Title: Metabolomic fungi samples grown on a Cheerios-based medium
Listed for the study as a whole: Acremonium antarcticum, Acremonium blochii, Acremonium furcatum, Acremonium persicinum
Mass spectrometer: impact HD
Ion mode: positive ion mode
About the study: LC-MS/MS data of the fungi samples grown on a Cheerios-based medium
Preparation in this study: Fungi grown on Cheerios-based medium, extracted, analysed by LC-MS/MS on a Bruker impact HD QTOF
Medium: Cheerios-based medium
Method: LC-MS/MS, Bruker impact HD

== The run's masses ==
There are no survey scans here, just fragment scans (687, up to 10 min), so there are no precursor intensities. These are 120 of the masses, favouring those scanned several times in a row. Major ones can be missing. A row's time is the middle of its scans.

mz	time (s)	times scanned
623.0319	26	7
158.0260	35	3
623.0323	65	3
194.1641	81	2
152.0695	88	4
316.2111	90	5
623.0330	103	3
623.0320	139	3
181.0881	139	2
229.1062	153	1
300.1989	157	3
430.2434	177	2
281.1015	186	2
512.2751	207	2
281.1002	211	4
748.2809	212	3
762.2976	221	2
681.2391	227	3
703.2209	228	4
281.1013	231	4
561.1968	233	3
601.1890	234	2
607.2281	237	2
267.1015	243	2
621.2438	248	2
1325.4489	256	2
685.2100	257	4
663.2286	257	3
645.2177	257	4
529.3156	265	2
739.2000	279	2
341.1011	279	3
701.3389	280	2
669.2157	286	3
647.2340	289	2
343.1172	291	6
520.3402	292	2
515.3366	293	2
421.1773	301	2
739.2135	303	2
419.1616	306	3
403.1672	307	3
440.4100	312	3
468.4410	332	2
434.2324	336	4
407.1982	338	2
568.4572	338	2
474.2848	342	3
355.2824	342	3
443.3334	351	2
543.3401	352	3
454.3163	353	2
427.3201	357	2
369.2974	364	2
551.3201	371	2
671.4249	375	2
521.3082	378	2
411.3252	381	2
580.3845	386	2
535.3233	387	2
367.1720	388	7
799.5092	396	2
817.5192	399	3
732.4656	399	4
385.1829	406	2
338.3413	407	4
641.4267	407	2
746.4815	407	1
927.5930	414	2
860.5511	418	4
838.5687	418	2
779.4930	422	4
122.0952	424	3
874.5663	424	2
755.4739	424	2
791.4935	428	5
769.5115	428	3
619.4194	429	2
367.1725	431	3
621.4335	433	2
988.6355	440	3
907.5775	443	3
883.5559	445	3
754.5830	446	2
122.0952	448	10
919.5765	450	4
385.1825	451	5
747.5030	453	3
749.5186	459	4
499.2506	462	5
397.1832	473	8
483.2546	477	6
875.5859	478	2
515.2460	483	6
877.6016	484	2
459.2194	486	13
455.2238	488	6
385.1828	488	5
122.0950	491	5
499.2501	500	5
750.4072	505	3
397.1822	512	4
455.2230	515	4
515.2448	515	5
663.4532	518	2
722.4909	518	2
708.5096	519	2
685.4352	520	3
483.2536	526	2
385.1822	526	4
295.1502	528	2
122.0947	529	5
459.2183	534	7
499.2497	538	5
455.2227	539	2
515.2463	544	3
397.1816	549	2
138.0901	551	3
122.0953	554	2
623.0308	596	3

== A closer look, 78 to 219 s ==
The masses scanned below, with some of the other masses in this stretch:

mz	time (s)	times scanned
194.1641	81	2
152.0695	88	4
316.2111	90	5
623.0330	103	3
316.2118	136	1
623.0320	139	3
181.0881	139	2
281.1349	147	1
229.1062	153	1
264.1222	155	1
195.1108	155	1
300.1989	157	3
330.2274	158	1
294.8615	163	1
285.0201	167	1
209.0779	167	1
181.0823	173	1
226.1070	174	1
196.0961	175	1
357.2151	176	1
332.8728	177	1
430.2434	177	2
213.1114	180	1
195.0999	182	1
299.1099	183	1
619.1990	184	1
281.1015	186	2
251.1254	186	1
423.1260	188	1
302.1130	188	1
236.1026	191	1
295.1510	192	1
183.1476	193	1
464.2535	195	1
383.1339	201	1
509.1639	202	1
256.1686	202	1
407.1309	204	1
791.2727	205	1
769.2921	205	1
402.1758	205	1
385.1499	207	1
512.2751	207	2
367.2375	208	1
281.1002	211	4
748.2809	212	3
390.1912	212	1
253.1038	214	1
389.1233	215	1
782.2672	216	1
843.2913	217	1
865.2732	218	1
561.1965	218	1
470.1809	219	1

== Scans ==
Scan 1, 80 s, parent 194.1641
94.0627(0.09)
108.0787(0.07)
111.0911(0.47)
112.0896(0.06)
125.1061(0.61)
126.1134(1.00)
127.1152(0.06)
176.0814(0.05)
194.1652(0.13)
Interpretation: Ion formula C11H20N3+; adduct and structure open.
Fragment ions: 111.0911: C6H11N2+ loss of C5H9N; 125.1061: C7H13N2+ loss of C4H7N; 194.1652: C11H20N3+ precursor

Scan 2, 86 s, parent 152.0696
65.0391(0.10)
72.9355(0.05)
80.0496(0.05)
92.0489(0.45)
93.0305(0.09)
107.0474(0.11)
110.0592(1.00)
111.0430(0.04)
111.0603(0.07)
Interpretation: Likely formula C8H9NO2 ([M+H]+, ion C8H10NO2+).
Possible structures for C8H9NO2 [M+H]+ (probability): Acetaminophen, CC(=O)Nc1ccc(O)cc1 0.42; 2-Acetamidophenol, CC(=O)Nc1ccccc1O 0.18; none of these 0.40
Fragment ions: 80.0496: C5H6N+ loss of C3H4O2; 92.0489: C6H6N+ loss of C2H4O2; 107.0474: C7H7O+ loss of CH3NO; 110.0592: C6H8NO+ loss of C2H2O; 111.0430: C6H7O2+ loss of C2H3N

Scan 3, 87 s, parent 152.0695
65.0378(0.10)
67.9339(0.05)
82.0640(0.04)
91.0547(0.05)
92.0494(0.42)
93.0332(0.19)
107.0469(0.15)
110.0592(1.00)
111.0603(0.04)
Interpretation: Likely formula C8H9NO2 ([M+H]+, ion C8H10NO2+).
Possible structures for C8H9NO2 [M+H]+ (probability): Acetaminophen, CC(=O)Nc1ccc(O)cc1 0.42; 2-Acetamidophenol, CC(=O)Nc1ccccc1O 0.18; none of these 0.40
Fragment ions: 65.0378: C5H5+ loss of C3H5NO2; 82.0640: C5H8N+ loss of C3H2O2; 92.0494: C6H6N+ loss of C2H4O2; 93.0332: C6H5O+ loss of C2H5NO; 110.0592: C6H8NO+ loss of C2H2O

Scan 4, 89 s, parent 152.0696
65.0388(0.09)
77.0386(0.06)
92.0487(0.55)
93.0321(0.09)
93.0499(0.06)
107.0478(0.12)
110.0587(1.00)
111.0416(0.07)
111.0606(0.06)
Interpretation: Likely formula C8H9NO2 ([M+H]+, ion C8H10NO2+).
Possible structures for C8H9NO2 [M+H]+ (probability): Acetaminophen, CC(=O)Nc1ccc(O)cc1 0.42; 2-Acetamidophenol, CC(=O)Nc1ccccc1O 0.18; none of these 0.40
Fragment ions: 65.0388: C5H5+ loss of C3H5NO2; 77.0386: C6H5+ loss of C2H5NO2; 92.0487: C6H6N+ loss of C2H4O2; 93.0321: C6H5O+ loss of C2H5NO; 107.0478: C7H7O+ loss of CH3NO; 110.0587: C6H8NO+ loss of C2H2O

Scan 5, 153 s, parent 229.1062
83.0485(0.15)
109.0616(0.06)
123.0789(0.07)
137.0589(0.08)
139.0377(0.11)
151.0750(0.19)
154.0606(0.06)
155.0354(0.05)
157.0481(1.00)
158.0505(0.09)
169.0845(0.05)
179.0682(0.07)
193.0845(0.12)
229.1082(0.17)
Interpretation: Likely formula C11H16O5 ([M+H]+, ion C11H17O5+).
Possible structures for C11H16O5 [M+H]+ (probability): CCC(C)(O)c1oc(=O)cc(OC)c1CO (in silico) 0.15; none of these 0.85
Fragment ions: 83.0485: C5H7O+; 123.0789: C8H11O+; 137.0589: C8H9O2+ loss of C3H8O3; 139.0377: C7H7O3+ loss of C4H10O2; 151.0750: C9H11O2+ loss of C2H6O3; 157.0481: C7H9O4+ loss of C4H8O; 169.0845: C9H13O3+ loss of C2H4O2; 179.0682: C10H11O3+; 193.0845: C11H13O3+ loss of 2 H2O

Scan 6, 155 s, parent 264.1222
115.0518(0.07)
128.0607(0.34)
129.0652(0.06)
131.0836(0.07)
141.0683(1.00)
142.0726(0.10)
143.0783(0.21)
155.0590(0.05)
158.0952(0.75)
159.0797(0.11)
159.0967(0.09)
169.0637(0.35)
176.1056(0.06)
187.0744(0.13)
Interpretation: Ion formula C14H18NO4+; adduct and structure open.
Fragment ions: 128.0607: C10H8+•; 131.0836: C10H11+; 141.0683: C11H9+; 158.0952: C11H12N+; 159.0797: C11H11O+; 169.0637: C12H9O+; 176.1056: C11H14NO+ loss of C3H4O3; 187.0744: C12H11O2+ loss of C2H7NO2

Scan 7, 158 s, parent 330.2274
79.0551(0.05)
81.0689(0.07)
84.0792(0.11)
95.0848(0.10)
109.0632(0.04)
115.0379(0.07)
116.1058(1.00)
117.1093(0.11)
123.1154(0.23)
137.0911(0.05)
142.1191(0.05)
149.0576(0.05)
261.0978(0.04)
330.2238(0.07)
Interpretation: Likely formula C17H31NO5 ([M+H]+, ion C17H32NO5+).
Possible structures for C17H31NO5 [M+H]+ (probability): COCCN1C(C)(C)CC(OC(=O)CCCC(=O)O)CC1(C)C (in silico) 0.09; COCCN1C(C)(C)CC(OC(=O)CCC(=O)OC)CC1(C)C (in silico) 0.06; none of these 0.85
Fragment ions: 81.0689: C6H9+; 84.0792: C5H10N+; 95.0848: C7H11+; 109.0632: C7H9O+; 115.0379: C5H7O3+; 116.1058: C6H14NO+; 123.1154: C9H15+; 149.0576: C9H9O2+; 330.2238: C17H32NO5+ precursor

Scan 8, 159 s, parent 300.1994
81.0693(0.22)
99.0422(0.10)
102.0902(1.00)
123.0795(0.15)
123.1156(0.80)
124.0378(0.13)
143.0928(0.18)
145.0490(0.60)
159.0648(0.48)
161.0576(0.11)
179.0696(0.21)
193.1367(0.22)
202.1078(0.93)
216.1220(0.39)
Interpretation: Likely magnesium adduct ion: MgC12H31NO4Na+.

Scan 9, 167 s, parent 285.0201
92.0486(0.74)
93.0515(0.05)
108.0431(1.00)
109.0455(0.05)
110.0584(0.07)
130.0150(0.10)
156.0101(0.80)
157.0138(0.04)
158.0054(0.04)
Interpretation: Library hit: Sulfachloropyridazine; C10H9ClN4O2S; [M+H]+; Nc1ccc(S(=O)(=O)Nc2ccc(Cl)nn2)cc1.
Fragment ions: 92.0486: C6H6N+ (piece *c1ccc(N)cc1); 108.0431: C6H6NO+; 110.0584: C6H8NO+; 130.0150: C4H5ClN3+ (piece *Nc1ccc(Cl)nn1); 156.0101: C6H6NO2S+ (piece *S(=O)(=O)c1ccc(N)cc1)

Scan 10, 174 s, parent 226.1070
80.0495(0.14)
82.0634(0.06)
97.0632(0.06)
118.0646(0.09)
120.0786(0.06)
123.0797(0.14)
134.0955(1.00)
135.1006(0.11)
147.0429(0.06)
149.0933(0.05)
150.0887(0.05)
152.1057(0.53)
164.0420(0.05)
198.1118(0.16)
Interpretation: Likely formula C11H15NO4 ([M+H]+, ion C11H16NO4+).
Fragment ions: 80.0495: C5H6N+; 97.0632: C6H9O+; 118.0646: C8H8N+; 123.0797: C8H11O+; 134.0955: C9H12N+ loss of C2H4O4; 147.0429: C9H7O2+; 152.1057: C9H14NO+ loss of C2H2O3; 198.1118: C10H16NO3+ loss of CO

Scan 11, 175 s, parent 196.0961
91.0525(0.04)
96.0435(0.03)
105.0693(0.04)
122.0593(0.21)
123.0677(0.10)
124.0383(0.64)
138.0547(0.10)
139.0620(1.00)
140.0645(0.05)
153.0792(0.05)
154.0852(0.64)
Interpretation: [M+H]+ of C10H13NO3; best candidate, uncertain: N-(2,4-dimethoxyphenyl)acetamide, COc1ccc(NC(C)=O)c(OC)c1.
Possible structures for C10H13NO3 [M+H]+ (probability): N-(2,4-dimethoxyphenyl)acetamide, COc1ccc(NC(C)=O)c(OC)c1 0.58; N-(2,5-dimethoxyphenyl)acetamide, COc1ccc(OC)c(NC(C)=O)c1 0.06; none of these 0.36
Fragment ions: 91.0525: C7H7+; 105.0693: C8H9+ loss of C2H5NO3; 122.0593: C7H8NO+ loss of C3H6O2; 124.0383: C6H6NO2+ loss of C4H8O; 138.0547: C7H8NO2+ loss of C3H6O; 139.0620: C7H9NO2+•; 154.0852: C8H12NO2+ loss of C2H2O

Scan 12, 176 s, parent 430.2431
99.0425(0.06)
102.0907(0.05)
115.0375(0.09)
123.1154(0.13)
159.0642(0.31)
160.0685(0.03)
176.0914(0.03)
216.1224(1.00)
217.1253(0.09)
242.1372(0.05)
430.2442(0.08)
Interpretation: [M+H]+ of C21H35NO8, probably COC(=O)CCC(=O)OCCN1C(C)(C)CC(OC(=O)CCC(=O)OC)CC1(C)C.
Possible structures for C21H35NO8 [M+H]+ (probability): COC(=O)CCC(=O)OCCN1C(C)(C)CC(OC(=O)CCC(=O)OC)CC1(C)C 0.78; none of these 0.22
Fragment ions: 99.0425: C5H7O2+; 102.0907: C5H12NO+; 115.0375: C5H7O3+ (piece *C(=O)CCC(=O)OC); 123.1154: C9H15+; 159.0642: C7H11O4+ (piece *CCOC(=O)CCC(=O)OC); 216.1224: C10H18NO4+; 242.1372: C12H20NO4+; 430.2442: C21H36NO8+ precursor

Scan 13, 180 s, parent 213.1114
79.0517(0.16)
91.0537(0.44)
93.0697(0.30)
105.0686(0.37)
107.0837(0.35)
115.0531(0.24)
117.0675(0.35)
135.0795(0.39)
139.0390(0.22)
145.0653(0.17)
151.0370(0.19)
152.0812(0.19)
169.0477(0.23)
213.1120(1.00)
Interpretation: Likely formula C11H16O4 ([M+H]+, ion C11H17O4+).
Possible structures for C11H16O4 [M+H]+ (probability): 6-(s-butyl)-5-(hydroxymethyl)-4-methoxy-2h-pyran-2-one, CCC(C)c1oc(=O)cc(OC)c1CO 0.28; 5-(1-hydroxybutyl)-4-methoxy-6-methyl-2H-pyran-2-one, CCCC(O)c1c(OC)cc(=O)oc1C 0.04; none of these 0.68
Fragment ions: 91.0537: C7H7+; 93.0697: C7H9+; 105.0686: C8H9+; 115.0531: C9H7+; 135.0795: C9H11O+ loss of C2H6O3; 151.0370: C8H7O3+; 152.0812: C9H12O2+•; 169.0477: C8H9O4+ loss of C3H8; 213.1120: C11H17O4+ precursor

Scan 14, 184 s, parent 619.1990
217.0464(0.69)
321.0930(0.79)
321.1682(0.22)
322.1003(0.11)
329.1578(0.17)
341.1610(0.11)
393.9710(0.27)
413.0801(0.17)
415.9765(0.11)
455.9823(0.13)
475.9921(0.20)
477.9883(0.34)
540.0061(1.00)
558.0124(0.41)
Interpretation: Best ion formula, uncertain: C28H36NaO14+. Much of the strong signal is not assigned to this ion.

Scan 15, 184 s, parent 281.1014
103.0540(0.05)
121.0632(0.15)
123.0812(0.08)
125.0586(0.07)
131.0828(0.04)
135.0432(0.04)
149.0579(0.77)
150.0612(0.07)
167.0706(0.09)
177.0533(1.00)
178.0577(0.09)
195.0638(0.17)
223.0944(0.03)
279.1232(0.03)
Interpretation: Likely formula C14H16O6 ([M+H]+, ion C14H17O6+).
Possible structures for C14H16O6 [M+H]+ (probability): Talarodioxadione, CC1Cc2cc(O)cc(O)c2C(=O)OC(C)CC(=O)O1 0.32; C=C(C)C(=O)OC12CC3CC(C1)OC(=O)C(C2)C(=O)O3 0.04; none of these 0.64
Fragment ions: 103.0540: C8H7+; 121.0632: C8H9O+; 125.0586: C7H9O2+; 149.0579: C9H9O2+; 177.0533: C10H9O3+; 195.0638: C10H11O4+ loss of C4H6O2

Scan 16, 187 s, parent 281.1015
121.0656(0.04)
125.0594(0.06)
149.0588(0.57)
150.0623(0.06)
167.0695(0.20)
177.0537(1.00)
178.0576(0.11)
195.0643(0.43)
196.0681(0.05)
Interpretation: Likely formula C14H16O6 ([M+H]+, ion C14H17O6+).
Possible structures for C14H16O6 [M+H]+ (probability): Talarodioxadione, CC1Cc2cc(O)cc(O)c2C(=O)OC(C)CC(=O)O1 0.32; C=C(C)C(=O)OC12CC3CC(C1)OC(=O)C(C2)C(=O)O3 0.04; none of these 0.64
Fragment ions: 125.0594: C7H9O2+; 149.0588: C9H9O2+; 167.0695: C9H11O3+; 177.0537: C10H9O3+; 195.0643: C10H11O4+ loss of C4H6O2

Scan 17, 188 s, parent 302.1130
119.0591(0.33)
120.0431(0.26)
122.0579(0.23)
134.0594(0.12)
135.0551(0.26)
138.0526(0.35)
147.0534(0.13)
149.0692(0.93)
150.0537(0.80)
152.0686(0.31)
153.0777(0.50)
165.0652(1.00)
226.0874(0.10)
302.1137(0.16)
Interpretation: [M+H]+ of C15H15N3O4; a weak lead is Cc1ncc(CO)c(C=NNc2ccc(C(=O)O)cc2)c1O or something close to it. Likely class: Pyridines and derivatives.
Possible structures for C15H15N3O4 [M+H]+ (probability): Cc1ncc(CO)c(C=NNc2ccc(C(=O)O)cc2)c1O 0.33; Cc1ncc(CO)c(C=NN=Cc2ccc(O)c(O)c2)c1O 0.10; Cc1ncc(CO)c(C=NNC(=O)c2ccc(O)cc2)c1O 0.08; none of these 0.49
Fragment ions: 119.0591: C7H7N2+; 120.0431: C7H6NO+; 134.0594: C8H8NO+; 135.0551: C7H7N2O+; 147.0534: C8H7N2O+; 149.0692: C8H9N2O+; 150.0537: C8H8NO2+; 152.0686: C8H10NO2+; 153.0777: C8H11NO2+•; 165.0652: C8H9N2O2+; 302.1137: C15H16N3O4+ precursor

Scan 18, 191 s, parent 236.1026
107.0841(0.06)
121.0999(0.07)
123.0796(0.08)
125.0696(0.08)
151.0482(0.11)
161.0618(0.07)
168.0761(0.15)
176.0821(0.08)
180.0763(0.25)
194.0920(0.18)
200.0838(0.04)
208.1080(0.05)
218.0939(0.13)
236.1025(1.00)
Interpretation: Best ion formula, uncertain: C11H14N3O3+.
Fragment ions: 107.0841: C8H11+; 121.0999: C9H13+; 123.0796: C8H11O+; 125.0696: C6H9N2O+; 151.0482: C7H7N2O2+ loss of C4H7NO; 168.0761: C7H10N3O2+ loss of C4H4O; 236.1025: C11H14N3O3+ precursor

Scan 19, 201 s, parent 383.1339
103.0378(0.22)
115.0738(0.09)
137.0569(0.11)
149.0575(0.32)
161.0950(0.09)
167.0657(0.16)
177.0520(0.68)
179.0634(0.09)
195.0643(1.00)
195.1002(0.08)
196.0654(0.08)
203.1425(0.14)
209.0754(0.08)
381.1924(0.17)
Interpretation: Fragments with one fitting formula: 103.0378 C4H7O3+. No confident formula. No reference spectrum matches.

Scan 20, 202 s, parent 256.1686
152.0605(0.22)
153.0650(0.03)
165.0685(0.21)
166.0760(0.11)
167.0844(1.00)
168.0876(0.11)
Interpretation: Ion formula C17H22NO+; adduct and structure open. Likely class: Benzene and substituted derivatives.
Fragment ions: 152.0605: C12H8+•; 166.0760: C13H10+•; 167.0844: C13H11+ loss of C4H11NO

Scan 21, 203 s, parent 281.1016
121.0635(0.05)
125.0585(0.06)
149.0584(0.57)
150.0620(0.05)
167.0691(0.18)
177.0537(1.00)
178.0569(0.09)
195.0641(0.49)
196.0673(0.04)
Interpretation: Best ion formula, uncertain: C14H17O6+.
Fragment ions: 121.0635: C8H9O+; 125.0585: C7H9O2+; 149.0584: C9H9O2+; 167.0691: C9H11O3+; 177.0537: C10H9O3+; 195.0641: C10H11O4+ loss of C4H6O2

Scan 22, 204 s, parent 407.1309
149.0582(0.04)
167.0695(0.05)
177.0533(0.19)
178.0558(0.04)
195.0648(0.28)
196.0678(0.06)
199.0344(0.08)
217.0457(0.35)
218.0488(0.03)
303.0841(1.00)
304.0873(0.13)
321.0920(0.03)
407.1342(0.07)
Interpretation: Best ion formula, uncertain: C18H24NaO9+.
Fragment ions: 149.0582: C9H9O2+; 167.0695: C9H11O3+; 177.0533: C10H9O3+; 199.0344: C10H8NaO3+; 217.0457: C10H10NaO4+; 303.0841: C16H15O6+

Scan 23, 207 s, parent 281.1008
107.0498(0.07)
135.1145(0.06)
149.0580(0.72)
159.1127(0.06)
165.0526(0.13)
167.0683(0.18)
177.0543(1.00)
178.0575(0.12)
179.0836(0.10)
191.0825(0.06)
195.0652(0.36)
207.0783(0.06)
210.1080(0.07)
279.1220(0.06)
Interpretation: Best ion formula, uncertain: C14H17O6+. This scan alone may not settle the call.

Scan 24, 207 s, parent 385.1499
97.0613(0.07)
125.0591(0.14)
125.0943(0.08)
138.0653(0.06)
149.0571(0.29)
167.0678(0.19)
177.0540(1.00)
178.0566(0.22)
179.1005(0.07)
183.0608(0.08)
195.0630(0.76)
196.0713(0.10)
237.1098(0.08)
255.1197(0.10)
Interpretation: Fragments with one fitting formula: 125.0591 C7H9O2+. Ranked ion formulas (unconfirmed): C19H21N4O5+, score 0.42. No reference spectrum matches.

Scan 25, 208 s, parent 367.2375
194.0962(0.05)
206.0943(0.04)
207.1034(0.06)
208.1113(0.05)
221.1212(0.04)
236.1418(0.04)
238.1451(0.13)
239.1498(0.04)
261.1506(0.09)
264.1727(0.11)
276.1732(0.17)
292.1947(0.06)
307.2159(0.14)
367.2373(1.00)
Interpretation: C23H30N2O2, seen as [M+H]+. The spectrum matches Fumigaclavine C, C=CC(C)(C)c1[nH]c2cccc3c2c1CC1C3C(OC(C)=O)C(C)CN1C (MSI level 2).
Fragment ions: 206.0943: C15H12N+; 207.1034: C15H13N+•; 208.1113: C15H14N+; 236.1418: C17H18N+; 238.1451: C16H18N2+•; 264.1727: C19H22N+; 276.1732: C20H22N+ loss of C3H9NO2; 307.2159: C21H27N2+ (piece *C1C(C)CN(C)C2Cc3c(C(C)(C)C=C)[nH]c4cccc(c34)C12); 367.2373: C23H31N2O2+ precursor

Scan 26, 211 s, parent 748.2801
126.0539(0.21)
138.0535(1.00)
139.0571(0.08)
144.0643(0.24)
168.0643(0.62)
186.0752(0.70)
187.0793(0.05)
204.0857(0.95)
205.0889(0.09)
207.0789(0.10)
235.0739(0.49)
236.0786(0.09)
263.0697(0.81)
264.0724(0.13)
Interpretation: Fragments with one fitting formula: 168.0643 C8H10NO3+, 144.0643 C6H10NO3+. No confident formula. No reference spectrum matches.

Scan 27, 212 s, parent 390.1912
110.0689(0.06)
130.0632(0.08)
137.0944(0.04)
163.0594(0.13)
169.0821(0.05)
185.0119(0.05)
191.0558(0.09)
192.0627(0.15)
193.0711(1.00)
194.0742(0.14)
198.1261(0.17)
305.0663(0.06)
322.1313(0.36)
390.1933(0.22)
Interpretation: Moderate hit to Roquefortine C, C=CC(C)(C)C12CC3C(O)=NC(=Cc4cnc[nH]4)C(=O)N3C1Nc1ccccc12; C22H23N5O2 as [M+H]+. The formula is firmer than the structure.
Fragment ions: 130.0632: C9H8N+; 163.0594: C7H7N4O+; 191.0558: C8H7N4O2+; 192.0627: C8H8N4O2+•; 193.0711: C8H9N4O2+; 198.1261: C14H16N+; 390.1933: C22H24N5O2+ precursor

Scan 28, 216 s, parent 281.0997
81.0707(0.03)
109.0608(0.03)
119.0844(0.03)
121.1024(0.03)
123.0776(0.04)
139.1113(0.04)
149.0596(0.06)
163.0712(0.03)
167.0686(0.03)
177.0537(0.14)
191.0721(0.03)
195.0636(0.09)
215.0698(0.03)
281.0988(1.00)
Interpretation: Best ion formula, uncertain: C12H18NaO6+. This scan alone may not settle the call.
Fragment ions: 109.0608: C5H10NaO+; 119.0844: C9H11+; 123.0776: C6H12NaO+; 139.1113: C9H15O+; 163.0712: C8H12NaO2+; 167.0686: C9H11O3+; 177.0537: C10H9O3+; 195.0636: C10H11O4+; 281.0988: C12H18NaO6+ precursor

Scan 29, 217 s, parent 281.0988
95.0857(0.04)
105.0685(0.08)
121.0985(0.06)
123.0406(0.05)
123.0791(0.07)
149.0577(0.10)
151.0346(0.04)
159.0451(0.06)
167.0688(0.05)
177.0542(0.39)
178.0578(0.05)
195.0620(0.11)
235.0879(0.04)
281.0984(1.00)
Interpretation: Best ion formula, uncertain: C12H18NaO6+.
Fragment ions: 95.0857: C7H11+; 105.0685: C8H9+; 123.0791: C8H11O+; 149.0577: C9H9O2+; 151.0346: C6H8NaO3+; 167.0688: C9H11O3+; 177.0542: C10H9O3+; 195.0620: C8H12NaO4+ loss of C4H6O2; 281.0984: C12H18NaO6+ precursor

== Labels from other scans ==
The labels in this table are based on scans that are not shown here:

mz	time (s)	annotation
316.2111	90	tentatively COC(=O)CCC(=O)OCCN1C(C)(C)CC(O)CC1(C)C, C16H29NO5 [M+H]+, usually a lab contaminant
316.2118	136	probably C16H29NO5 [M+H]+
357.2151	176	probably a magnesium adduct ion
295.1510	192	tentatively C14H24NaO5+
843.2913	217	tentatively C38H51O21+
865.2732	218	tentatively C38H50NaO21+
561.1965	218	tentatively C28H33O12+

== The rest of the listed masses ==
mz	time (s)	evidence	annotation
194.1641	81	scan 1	C11H20N3+
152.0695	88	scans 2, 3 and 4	probably C8H9NO2 [M+H]+
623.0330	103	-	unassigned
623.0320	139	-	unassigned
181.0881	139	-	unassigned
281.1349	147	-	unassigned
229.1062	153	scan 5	probably C11H16O5 [M+H]+
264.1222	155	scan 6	C14H18NO4+
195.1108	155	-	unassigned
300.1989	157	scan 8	probably a magnesium adduct ion
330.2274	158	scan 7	probably C17H31NO5 [M+H]+
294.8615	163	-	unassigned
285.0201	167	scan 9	putatively Sulfachloropyridazine, C10H9ClN4O2S [M+H]+, often an added standard
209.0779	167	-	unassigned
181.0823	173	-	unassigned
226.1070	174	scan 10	probably C11H15NO4 [M+H]+
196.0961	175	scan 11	tentatively N-(2,4-dimethoxyphenyl)acetamide, C10H13NO3 [M+H]+
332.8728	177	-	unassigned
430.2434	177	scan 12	likely COC(=O)CCC(=O)OCCN1C(C)(C)CC(OC(=O)CCC(=O)OC)CC1(C)C, C21H35NO8 [M+H]+, usually a lab contaminant
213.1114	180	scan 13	probably C11H16O4 [M+H]+
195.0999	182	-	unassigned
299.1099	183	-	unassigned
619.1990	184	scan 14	tentatively C28H36NaO14+ (the spectrum may be mixed)
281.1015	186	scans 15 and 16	probably C14H16O6 [M+H]+
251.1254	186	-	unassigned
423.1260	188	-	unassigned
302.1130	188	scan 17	tentatively Cc1ncc(CO)c(C=NNc2ccc(C(=O)O)cc2)c1O or an isomer, C15H15N3O4 [M+H]+
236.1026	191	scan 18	tentatively C11H14N3O3+
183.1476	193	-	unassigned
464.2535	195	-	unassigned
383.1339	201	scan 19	unassigned
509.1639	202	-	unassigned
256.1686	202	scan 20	C17H22NO+
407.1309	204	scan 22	tentatively C18H24NaO9+
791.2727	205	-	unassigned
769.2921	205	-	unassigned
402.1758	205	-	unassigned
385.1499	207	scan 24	unassigned
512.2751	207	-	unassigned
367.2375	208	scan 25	putatively Fumigaclavine C, C23H30N2O2 [M+H]+
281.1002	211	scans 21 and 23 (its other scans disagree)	tentatively C14H17O6+
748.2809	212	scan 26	unassigned
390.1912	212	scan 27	tentatively Roquefortine C or an isomer, C22H23N5O2 [M+H]+
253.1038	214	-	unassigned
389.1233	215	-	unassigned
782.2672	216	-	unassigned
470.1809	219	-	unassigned